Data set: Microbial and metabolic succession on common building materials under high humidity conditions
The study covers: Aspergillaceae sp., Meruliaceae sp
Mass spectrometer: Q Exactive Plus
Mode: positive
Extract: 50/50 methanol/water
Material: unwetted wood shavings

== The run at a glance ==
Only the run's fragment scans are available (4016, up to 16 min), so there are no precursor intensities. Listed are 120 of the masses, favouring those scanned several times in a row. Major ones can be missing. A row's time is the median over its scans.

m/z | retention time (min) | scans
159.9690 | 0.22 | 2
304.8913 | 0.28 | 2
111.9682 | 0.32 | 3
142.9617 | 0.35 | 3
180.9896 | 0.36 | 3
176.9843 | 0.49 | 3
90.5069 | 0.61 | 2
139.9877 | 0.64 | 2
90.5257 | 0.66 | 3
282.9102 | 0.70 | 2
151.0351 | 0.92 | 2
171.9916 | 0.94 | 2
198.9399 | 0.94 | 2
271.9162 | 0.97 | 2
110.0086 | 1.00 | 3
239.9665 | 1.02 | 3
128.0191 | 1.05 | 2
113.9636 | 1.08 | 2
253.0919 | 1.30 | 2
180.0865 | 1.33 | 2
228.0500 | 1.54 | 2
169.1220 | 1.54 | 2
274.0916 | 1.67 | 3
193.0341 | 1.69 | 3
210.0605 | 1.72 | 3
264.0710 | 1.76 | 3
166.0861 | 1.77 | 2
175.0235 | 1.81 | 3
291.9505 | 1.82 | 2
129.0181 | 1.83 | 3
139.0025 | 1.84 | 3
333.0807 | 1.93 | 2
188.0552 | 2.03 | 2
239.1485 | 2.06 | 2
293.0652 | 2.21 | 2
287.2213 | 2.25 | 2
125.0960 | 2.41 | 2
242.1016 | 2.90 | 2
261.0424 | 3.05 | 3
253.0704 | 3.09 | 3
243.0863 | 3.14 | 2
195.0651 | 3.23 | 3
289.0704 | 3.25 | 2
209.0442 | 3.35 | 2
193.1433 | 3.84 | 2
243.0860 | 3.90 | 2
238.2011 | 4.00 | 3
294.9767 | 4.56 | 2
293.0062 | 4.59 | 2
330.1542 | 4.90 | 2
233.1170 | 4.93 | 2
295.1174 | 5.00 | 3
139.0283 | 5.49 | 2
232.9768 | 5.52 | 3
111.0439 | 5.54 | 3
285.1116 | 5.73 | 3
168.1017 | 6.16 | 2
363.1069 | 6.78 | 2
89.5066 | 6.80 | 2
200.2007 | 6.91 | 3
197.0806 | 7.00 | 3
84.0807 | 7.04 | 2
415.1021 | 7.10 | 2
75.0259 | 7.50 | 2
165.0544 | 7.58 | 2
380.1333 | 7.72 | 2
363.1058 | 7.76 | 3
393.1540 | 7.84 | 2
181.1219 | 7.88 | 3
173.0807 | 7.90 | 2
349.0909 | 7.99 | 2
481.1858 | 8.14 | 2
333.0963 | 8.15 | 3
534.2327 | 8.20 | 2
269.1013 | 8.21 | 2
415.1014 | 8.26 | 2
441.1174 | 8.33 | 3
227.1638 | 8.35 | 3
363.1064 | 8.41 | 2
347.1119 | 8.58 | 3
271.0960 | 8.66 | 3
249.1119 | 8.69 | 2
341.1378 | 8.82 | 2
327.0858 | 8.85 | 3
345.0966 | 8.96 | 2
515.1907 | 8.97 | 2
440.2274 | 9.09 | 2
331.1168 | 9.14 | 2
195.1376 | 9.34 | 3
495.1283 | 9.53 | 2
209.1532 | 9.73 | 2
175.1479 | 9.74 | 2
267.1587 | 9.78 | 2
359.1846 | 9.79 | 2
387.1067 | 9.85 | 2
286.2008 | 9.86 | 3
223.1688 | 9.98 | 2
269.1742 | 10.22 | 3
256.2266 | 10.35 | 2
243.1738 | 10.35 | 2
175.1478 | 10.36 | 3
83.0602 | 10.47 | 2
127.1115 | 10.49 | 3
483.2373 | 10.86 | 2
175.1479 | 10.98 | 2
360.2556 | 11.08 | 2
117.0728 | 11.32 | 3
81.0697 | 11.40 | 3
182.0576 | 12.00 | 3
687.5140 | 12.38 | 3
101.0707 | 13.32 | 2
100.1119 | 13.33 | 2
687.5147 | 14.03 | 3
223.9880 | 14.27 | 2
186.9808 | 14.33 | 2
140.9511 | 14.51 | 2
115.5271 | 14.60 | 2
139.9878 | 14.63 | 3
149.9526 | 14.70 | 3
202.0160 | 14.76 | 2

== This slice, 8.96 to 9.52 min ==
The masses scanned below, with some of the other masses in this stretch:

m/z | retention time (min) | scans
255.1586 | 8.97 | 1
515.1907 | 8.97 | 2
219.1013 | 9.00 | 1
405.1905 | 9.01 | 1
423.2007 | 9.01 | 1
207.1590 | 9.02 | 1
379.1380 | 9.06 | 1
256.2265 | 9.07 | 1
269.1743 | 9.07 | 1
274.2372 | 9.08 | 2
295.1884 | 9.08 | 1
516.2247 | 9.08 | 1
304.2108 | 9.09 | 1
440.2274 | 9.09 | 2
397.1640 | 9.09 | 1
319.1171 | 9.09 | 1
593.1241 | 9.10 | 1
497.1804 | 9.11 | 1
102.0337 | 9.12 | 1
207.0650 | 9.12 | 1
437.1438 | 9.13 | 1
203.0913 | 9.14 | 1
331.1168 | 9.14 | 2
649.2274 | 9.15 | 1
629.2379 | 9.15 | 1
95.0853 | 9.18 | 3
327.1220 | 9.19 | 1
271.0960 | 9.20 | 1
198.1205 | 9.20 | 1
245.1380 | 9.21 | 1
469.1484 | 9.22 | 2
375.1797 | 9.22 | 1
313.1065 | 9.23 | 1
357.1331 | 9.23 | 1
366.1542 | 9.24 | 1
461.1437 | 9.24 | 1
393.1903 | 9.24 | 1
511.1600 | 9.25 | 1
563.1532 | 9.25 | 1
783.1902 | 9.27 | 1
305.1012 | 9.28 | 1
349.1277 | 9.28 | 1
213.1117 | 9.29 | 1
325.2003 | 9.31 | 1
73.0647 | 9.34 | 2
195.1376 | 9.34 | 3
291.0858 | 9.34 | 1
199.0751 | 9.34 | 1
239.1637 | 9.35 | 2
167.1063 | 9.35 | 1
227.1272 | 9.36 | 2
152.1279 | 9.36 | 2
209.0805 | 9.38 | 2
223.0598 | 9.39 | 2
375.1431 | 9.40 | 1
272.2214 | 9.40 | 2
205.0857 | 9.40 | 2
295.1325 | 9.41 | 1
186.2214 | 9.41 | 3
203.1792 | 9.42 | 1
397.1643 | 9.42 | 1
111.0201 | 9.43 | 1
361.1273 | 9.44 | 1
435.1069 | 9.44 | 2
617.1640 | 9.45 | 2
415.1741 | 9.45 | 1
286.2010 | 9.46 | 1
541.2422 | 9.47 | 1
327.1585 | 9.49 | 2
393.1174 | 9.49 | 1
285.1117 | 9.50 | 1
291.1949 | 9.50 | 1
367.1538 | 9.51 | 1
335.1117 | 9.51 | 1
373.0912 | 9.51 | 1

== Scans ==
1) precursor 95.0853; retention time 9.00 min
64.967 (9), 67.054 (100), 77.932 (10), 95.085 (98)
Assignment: The ion is C7H11+.

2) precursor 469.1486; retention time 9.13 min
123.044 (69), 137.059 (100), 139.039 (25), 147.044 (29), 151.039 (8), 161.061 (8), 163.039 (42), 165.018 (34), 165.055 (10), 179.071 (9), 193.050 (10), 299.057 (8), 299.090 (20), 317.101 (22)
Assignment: Fragment formulas: 165.018 C8H5O4+, 163.039 C9H7O3+, 147.044 C9H7O2+, 139.039 C7H7O3+, 137.059 C8H9O2+, 123.044 C7H7O2+. C25H25O9+; most likely C25H24O9 as [M+H]+. No structure assigned. Likely class: Flavonoids.

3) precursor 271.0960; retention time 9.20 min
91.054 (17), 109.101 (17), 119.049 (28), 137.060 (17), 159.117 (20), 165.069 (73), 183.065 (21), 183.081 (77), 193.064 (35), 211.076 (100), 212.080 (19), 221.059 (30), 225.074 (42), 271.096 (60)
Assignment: Assigned ions: 221.059 C15H9O2+, 211.076 C14H11O2+, 193.064 C14H9O+, 183.081 C13H11O+, 165.069 C13H9+, 119.049 C8H7O+. The ion is C16H15O4+.

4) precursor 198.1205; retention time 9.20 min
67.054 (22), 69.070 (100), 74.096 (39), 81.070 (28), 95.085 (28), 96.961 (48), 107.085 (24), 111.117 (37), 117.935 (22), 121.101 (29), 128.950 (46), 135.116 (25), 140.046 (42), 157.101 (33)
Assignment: Low-mass fragments fit 74.096 C4H12N+, 69.070 C5H9+.

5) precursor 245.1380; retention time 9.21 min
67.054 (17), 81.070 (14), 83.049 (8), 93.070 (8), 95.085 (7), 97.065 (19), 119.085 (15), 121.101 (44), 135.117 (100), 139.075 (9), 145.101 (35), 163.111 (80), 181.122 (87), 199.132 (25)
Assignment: Fragment formulas: 181.122 C11H17O2+, 135.117 C10H15+. C12H21O5+; most likely C12H20O5 as [M+H]+. No structure assigned.

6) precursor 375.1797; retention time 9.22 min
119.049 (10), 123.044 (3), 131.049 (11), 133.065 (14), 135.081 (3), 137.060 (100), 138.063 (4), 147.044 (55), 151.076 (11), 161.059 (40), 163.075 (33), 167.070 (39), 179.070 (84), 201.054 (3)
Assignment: Assigned ions: 179.070 C10H11O3+, 167.070 C9H11O3+, 163.075 C10H11O2+, 161.059 C10H9O2+, 147.044 C9H7O2+, 137.060 C8H9O2+. The ion is C21H27O6+.

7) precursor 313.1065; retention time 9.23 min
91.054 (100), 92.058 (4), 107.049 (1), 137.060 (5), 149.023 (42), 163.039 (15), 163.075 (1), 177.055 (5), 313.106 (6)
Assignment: Fragments: 163.039 C9H7O3+, 149.023 C8H5O3+, 91.054 C7H7+. Tentative composition C18H17O5+.

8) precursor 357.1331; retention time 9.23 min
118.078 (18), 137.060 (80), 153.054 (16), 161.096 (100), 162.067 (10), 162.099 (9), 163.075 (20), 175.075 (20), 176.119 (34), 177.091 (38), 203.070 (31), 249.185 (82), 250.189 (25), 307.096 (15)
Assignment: Assigned ions: 177.091 C11H13O2+, 161.096 C11H13O+, 137.060 C8H9O2+. The ion is C20H21O6+.
Ranked candidates: Pluviatilol, COc1cc(C2OCC3C(c4ccc5c(c4)OCO5)OCC23)ccc1O as [M+H]+: 8%; 6-hydroxypinoresinol, COc1cc(C2OCC3C2COC3(O)c2ccc(O)c(OC)c2)ccc1O as [M+H-H2O]+: 4%; Balanophonin, COc1cc(C2Oc3c(OC)cc(C=CC=O)cc3C2CO)ccc1O as [M+H]+: 4%; not listed: 84%

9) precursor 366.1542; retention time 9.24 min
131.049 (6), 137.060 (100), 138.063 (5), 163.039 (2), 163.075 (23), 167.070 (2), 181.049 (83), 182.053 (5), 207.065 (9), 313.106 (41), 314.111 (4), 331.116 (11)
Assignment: Assigned product ions: 313.106 C18H17O5+, 181.049 C9H9O4+, 137.060 C8H9O2+. C18H24NO7+; most likely C18H20O7 as [M+NH4]+. No structure assigned.
Ranked candidates for C18H20O7 [M+NH4]+: COc1cc(CC(CO)c2cc(C(=O)O)cc(OC)c2O)ccc1O: 18%; not listed: 82%

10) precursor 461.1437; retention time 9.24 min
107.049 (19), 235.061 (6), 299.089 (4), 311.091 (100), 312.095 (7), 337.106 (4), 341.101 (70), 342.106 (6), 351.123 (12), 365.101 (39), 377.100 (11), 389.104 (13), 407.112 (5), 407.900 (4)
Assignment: Fragment formulas: 341.101 C19H17O6+, 311.091 C18H15O5+. C23H25O10+; most likely C23H24O10 as [M+H]+. No structure assigned.

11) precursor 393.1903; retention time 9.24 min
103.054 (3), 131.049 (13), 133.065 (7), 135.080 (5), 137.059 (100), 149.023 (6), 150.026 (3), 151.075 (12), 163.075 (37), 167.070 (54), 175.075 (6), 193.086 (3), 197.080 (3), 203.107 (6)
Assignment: Fragment formulas: 167.070 C9H11O3+, 137.059 C8H9O2+. C21H29O7+; most likely C21H28O7 as [M+H]+. No structure assigned. Likely class: Dibenzylbutane lignans.
Ranked candidates for C21H28O7 [M+H]+: COc1cc(CC(CO)C(CO)Cc2cc(OC)c(O)c(OC)c2)ccc1O: 44%; not listed: 56%

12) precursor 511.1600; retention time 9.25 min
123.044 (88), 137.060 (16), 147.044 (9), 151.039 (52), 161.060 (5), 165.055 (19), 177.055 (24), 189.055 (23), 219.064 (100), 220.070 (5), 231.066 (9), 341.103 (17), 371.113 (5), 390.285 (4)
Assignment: Peaks explained: 219.064 C12H11O4+, 123.044 C7H7O2+. Tentative composition C27H27O10+.

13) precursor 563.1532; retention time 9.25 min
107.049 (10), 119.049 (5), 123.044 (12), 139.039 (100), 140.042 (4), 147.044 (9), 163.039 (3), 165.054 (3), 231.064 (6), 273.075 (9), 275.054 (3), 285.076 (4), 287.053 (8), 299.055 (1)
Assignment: Fragments: 139.039 C7H7O3+, 123.044 C7H7O2+, 107.049 C7H7O+. The ion is C30H27O11+. Likely class: Flavonoids.

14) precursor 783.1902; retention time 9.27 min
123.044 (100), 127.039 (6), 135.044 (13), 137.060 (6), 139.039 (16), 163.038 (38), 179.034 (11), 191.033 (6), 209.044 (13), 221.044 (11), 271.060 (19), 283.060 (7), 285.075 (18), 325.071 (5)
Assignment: Low-mass fragments fit 139.039 C7H7O3+, 137.060 C8H9O2+, 127.039 C6H7O3+, 123.044 C7H7O2+.

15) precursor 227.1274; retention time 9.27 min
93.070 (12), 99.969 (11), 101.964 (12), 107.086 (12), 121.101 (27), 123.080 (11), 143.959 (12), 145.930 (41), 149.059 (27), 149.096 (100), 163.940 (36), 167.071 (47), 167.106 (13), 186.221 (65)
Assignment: Fragment formulas: 167.071 C9H11O3+, 149.096 C10H13O+, 149.059 C9H9O2+, 121.101 C9H13+. The ion is C12H19O4+.

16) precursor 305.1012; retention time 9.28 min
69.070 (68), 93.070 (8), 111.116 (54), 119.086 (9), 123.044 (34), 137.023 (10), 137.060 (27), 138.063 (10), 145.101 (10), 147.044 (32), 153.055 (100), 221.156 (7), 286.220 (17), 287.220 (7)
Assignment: Peaks explained: 153.055 C8H9O3+, 123.044 C7H7O2+, 69.070 C5H9+. The ion is C16H17O6+.

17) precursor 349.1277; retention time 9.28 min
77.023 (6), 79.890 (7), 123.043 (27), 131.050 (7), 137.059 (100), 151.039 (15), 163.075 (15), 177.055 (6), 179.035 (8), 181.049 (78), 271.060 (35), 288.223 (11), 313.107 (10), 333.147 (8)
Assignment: Fragment formulas: 271.060 C15H11O5+, 181.049 C9H9O4+, 163.075 C10H11O2+, 151.039 C8H7O3+, 137.059 C8H9O2+, 123.043 C7H7O2+. C18H21O7+; most likely C18H20O7 as [M+H]+. No structure assigned.
Ranked candidates for C18H20O7 [M+H]+: COc1cc(CC(CO)c2cc(C(=O)O)cc(OC)c2O)ccc1O: 17%; COc1ccc(CCCc2c(O)cc(OCC(=O)O)cc2O)cc1O: 13%; not listed: 70%

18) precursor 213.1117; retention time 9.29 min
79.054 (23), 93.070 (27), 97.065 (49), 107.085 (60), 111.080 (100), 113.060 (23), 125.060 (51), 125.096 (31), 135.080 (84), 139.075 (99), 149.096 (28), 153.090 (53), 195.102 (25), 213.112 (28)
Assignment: Peaks explained: 139.075 C8H11O2+, 135.080 C9H11O+, 111.080 C7H11O+. The ion is C11H17O4+.

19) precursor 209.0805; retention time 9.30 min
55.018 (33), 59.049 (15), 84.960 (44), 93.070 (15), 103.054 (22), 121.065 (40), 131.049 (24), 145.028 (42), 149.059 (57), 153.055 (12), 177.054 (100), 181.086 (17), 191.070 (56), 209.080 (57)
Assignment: Peaks explained: 177.054 C10H9O3+, 149.059 C9H9O2+. The ion is C11H13O4+.
Ranked candidates for C11H12O4 [M+H]+: Sinapaldehyde, COc1cc(C=CC=O)cc(OC)c1O: 19%; Methyl ferulate, COC(=O)C=Cc1ccc(O)c(OC)c1: 6%; not listed: 75%

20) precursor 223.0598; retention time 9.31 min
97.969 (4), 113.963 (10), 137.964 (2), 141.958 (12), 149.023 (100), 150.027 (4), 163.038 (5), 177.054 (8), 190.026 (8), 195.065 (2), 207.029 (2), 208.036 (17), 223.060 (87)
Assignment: Assigned product ions: 177.054 C10H9O3+, 163.038 C9H7O3+, 149.023 C8H5O3+. The ion is C11H11O5+.

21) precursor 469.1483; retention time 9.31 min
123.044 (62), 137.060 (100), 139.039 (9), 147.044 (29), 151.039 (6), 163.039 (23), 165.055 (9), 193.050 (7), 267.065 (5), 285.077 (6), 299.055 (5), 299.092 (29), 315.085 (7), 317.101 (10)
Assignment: Fragments: 299.092 C17H15O5+, 147.044 C9H7O2+, 137.060 C8H9O2+, 123.044 C7H7O2+. The ion is C25H25O9+.

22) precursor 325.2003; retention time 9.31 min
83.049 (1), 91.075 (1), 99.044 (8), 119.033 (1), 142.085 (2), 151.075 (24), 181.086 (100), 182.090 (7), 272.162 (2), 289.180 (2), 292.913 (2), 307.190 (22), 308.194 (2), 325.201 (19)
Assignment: Assigned ions: 181.086 C10H13O3+, 151.075 C9H11O2+. Tentative composition C18H29O5+.
Ranked candidates for C18H28O5 [M+H]+: 3-(2,4,6-tripropoxyphenyl)propanoic acid, CCCOc1cc(OCCC)c(CCC(=O)O)c(OCCC)c1: 7%; 7-(5-hexyl-4-hydroxy-6-oxopyran-2-yl)heptanoic acid, CCCCCCc1c(O)cc(CCCCCCC(=O)O)oc1=O: 3%; CCC(O)CCCCCCC(=O)c1oc(OC)c(C)c(=O)c1C (in silico): 3%; not listed: 87%

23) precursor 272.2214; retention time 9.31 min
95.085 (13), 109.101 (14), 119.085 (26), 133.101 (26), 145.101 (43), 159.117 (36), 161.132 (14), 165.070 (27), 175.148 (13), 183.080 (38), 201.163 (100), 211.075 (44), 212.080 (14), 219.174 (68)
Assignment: Fragment formulas: 219.174 C15H23O+, 201.163 C15H21+, 145.101 C11H13+. C15H30NO3+; most likely C15H26O3 as [M+NH4]+. No structure assigned.

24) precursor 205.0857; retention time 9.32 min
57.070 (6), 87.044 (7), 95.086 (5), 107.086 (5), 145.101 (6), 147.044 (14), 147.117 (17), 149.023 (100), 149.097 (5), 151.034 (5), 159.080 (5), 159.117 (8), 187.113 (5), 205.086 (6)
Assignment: Peaks explained: 159.080 C11H11O+, 149.097 C10H13O+, 149.023 C8H5O3+, 147.044 C9H7O2+, 87.044 C4H7O2+, 57.070 C4H9+. The ion is C12H13O3+.

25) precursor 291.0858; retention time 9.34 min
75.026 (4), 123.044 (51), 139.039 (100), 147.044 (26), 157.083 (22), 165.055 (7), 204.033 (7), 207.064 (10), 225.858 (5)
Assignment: Peaks explained: 147.044 C9H7O2+, 139.039 C7H7O3+, 123.044 C7H7O2+. [M+H]+, C15H14O6, Oc1cc(O)c2c(c1)OC(c1ccc(O)c(O)c1)C(O)C2, epicatechin [level 2] The spectrum does not separate it from 3`,4,4`,5,7-Pentahydroxyflavan (Oc1cc(O)c2c(c1)OC(c1ccc(O)c(O)c1)CC2O).

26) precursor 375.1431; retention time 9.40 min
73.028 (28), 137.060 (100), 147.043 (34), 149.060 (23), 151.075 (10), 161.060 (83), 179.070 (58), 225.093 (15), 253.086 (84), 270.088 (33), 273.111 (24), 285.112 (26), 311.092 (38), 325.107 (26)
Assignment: Assigned ions: 253.086 C16H13O3+, 161.060 C10H9O2+, 137.060 C8H9O2+. The ion is C20H23O7+.
Ranked candidates for C20H22O7 [M+H]+: COc1cc(C2Oc3c(OC)cc(C(=O)CCO)cc3C2CO)ccc1O: 18%; COc1cc(C2Oc3cc(C=CCO)cc(OC)c3OC2CO)ccc1O: 3%; not listed: 79%

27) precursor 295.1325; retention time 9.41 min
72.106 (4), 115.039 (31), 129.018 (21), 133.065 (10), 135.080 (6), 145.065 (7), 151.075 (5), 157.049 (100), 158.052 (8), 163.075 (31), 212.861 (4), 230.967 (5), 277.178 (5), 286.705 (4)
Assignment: The ion is C19H19O3+. A better scan would help confirm this. Some main peaks are unassigned, so the spectrum may be mixed.

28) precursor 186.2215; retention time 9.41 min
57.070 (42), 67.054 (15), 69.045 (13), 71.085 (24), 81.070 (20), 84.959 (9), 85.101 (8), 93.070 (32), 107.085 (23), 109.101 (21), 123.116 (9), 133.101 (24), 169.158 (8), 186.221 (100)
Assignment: Assigned ions: 85.101 C6H13+, 71.085 C5H11+, 57.070 C4H9+. The ion is C12H28N+.

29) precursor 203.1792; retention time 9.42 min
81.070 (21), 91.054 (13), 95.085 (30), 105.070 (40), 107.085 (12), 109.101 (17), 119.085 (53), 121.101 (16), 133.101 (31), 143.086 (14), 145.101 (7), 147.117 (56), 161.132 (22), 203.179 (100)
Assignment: Assigned ions: 147.117 C11H15+, 119.085 C9H11+. The ion is C15H23+.

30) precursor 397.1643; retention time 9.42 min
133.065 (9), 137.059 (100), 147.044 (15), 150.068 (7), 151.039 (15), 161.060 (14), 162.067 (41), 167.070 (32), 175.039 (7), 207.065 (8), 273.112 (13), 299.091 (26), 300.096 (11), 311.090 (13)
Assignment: Fragment formulas: 299.091 C17H15O5+, 167.070 C9H11O3+, 137.059 C8H9O2+. Tentative composition C23H25O6+.

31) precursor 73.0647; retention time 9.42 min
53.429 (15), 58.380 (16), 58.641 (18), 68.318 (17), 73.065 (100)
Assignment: The ion is C4H9O+. A better scan would help confirm this.

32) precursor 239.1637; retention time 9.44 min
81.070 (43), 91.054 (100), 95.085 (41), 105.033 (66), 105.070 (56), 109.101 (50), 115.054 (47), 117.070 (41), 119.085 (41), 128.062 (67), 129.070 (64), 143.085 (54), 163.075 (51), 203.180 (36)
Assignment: Fragment formulas: 105.033 C7H5O+, 91.054 C7H7+. C14H23O3+; most likely C14H22O3 as [M+H]+. No structure assigned.

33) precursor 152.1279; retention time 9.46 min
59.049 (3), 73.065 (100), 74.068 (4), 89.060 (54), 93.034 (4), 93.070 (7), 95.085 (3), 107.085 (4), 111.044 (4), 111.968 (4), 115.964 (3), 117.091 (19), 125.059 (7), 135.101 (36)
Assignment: Neutral losses: NH3 to 135.101, H2O + NH3 to 117.091. Fragments: 89.060 C4H9O2+, 73.065 C4H9O+. [M+NH4]+ of C6H14O3; best candidate, uncertain: 2-(2-Ethoxyethoxy)ethanol, CCOCCOCCO. Likely class: Organooxygen compounds.
Ranked candidates for C6H14O3 [M+NH4]+: 2-(2-Ethoxyethoxy)ethanol, CCOCCOCCO: 54%; not listed: 46%

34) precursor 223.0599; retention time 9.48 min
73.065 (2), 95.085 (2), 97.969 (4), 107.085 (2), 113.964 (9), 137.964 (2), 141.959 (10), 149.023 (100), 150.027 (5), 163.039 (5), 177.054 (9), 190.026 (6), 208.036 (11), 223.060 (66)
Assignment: Assigned product ions: 177.054 C10H9O3+, 149.023 C8H5O3+. C11H11O5+; most likely C11H10O5 as [M+H]+. No structure assigned.
Ranked candidates for C11H10O5 [M+H]+: ethyl 2-(1,3-benzodioxol-5-yl)-2-oxoacetate, CCOC(=O)C(=O)c1ccc2c(c1)OCO2: 5%; 2-(2-oxopropoxycarbonyl)benzoic acid, CC(=O)COC(=O)c1ccccc1C(=O)O: 4%; 2-(oxiran-2-ylmethoxycarbonyl)benzoic acid, O=C(O)c1ccccc1C(=O)OCC1CO1: 3%; not listed: 88%

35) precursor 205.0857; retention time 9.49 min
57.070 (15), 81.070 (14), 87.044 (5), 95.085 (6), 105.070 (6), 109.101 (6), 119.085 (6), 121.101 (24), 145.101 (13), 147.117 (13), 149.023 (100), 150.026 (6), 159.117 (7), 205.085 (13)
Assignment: Assigned product ions: 149.023 C8H5O3+, 121.101 C9H13+, 57.070 C4H9+. The ion is C12H13O3+.

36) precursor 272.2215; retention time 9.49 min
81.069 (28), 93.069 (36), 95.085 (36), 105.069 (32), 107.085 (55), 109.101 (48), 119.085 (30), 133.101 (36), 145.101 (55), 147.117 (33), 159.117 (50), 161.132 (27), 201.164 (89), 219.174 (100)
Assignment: Peaks explained: 219.174 C15H23O+, 201.164 C15H21+, 145.101 C11H13+. C15H30NO3+; most likely C15H26O3 as [M+NH4]+. No structure assigned.

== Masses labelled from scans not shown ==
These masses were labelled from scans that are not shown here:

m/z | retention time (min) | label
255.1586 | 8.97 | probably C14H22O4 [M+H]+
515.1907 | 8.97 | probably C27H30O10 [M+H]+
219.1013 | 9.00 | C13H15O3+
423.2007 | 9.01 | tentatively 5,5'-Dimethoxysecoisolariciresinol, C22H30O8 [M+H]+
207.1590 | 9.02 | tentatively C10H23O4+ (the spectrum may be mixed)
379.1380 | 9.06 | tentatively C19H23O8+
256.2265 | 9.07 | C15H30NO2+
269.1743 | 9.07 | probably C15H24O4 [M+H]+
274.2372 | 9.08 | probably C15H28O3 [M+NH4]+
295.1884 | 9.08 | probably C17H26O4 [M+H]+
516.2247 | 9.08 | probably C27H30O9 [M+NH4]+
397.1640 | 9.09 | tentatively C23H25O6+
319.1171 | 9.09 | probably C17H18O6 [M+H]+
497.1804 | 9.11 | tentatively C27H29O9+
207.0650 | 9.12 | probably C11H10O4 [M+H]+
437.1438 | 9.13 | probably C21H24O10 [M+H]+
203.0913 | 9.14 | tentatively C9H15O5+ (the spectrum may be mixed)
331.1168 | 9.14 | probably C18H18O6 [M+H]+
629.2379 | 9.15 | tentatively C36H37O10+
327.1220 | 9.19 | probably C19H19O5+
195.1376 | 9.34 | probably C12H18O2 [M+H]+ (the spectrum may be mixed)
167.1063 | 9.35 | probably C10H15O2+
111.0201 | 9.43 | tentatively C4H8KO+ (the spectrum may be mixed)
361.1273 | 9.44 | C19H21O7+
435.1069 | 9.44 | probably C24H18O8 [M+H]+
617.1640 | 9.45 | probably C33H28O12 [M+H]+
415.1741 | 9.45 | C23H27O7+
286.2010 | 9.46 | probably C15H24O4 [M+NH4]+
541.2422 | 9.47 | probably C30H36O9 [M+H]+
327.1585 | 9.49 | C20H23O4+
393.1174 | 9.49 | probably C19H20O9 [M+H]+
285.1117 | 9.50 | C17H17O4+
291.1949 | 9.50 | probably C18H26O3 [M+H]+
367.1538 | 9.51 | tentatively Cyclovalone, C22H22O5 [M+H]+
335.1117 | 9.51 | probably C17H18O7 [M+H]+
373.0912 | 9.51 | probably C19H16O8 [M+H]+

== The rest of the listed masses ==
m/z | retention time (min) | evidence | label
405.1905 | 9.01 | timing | probably [M+H-H2O]+ of the molecule that gives 423.2007 (tentatively 5,5'-Dimethoxysecoisolariciresinol)
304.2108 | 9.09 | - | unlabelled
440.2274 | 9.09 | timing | probably [M+NH4]+ of the molecule that gives 423.2007 (tentatively 5,5'-Dimethoxysecoisolariciresinol)
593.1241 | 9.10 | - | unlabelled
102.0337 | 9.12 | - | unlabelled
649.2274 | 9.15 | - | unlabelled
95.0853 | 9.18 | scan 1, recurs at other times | C7H11+ (perhaps background, or a peak's tail)
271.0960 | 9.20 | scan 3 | C16H15O4+
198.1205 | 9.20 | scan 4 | unlabelled
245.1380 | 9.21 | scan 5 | probably C12H20O5 [M+H]+
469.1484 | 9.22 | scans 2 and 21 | probably C25H24O9 [M+H]+
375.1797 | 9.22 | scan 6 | C21H27O6+
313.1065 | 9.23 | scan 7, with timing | probably [M+H-H2O]+ of the molecule that gives 331.1168 (C18H18O6)
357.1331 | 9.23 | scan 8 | C20H21O6+
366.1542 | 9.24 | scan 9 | probably C18H20O7 [M+NH4]+
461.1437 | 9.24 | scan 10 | probably C23H24O10 [M+H]+
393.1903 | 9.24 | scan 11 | probably C21H28O7 [M+H]+
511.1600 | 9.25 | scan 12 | tentatively C27H27O10+
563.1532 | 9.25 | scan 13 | C30H27O11+
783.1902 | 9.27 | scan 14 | unlabelled
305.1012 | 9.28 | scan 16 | C16H17O6+
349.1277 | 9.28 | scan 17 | probably C18H20O7 [M+H]+
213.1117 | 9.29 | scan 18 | C11H17O4+
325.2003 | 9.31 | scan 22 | tentatively C18H29O5+
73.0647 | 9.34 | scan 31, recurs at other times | probably C4H9O+ (perhaps background, or a peak's tail)
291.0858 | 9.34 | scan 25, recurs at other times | putatively epicatechin or an isomer, C15H14O6 [M+H]+ (perhaps background, or a peak's tail)
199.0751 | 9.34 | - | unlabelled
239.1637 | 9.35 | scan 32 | probably C14H22O3 [M+H]+
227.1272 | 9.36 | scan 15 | C12H19O4+
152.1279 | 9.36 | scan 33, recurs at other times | tentatively 2-(2-Ethoxyethoxy)ethanol, C6H14O3 [M+NH4]+, usually a lab contaminant (perhaps background, or a peak's tail)
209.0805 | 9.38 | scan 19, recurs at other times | C11H13O4+ (perhaps background, or a peak's tail)
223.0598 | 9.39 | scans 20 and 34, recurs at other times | probably C11H10O5 [M+H]+ (perhaps background, or a peak's tail)
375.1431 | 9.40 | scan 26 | C20H23O7+
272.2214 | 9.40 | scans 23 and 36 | probably C15H26O3 [M+NH4]+
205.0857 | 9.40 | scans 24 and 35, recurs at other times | C12H13O3+ (perhaps background, or a peak's tail)
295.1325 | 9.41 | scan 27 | probably C19H19O3+ (the spectrum may be mixed)
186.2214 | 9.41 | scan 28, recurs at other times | probably C12H28N+ (perhaps background, or a peak's tail)
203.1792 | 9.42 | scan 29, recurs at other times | C15H23+ (perhaps background, or a peak's tail)
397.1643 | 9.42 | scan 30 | tentatively C23H25O6+

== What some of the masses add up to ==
- At 9.01 min, 3 masses probably come from one molecule, tentatively 5,5'-Dimethoxysecoisolariciresinol (C22H30O8): 423.2007 [M+H]+, 440.2274 [M+NH4]+ and 405.1905 [M+H-H2O]+.
- At 9.14 min, 2 masses probably come from one molecule, C18H18O6: 331.1168 [M+H]+ and 313.1065 [M+H-H2O]+.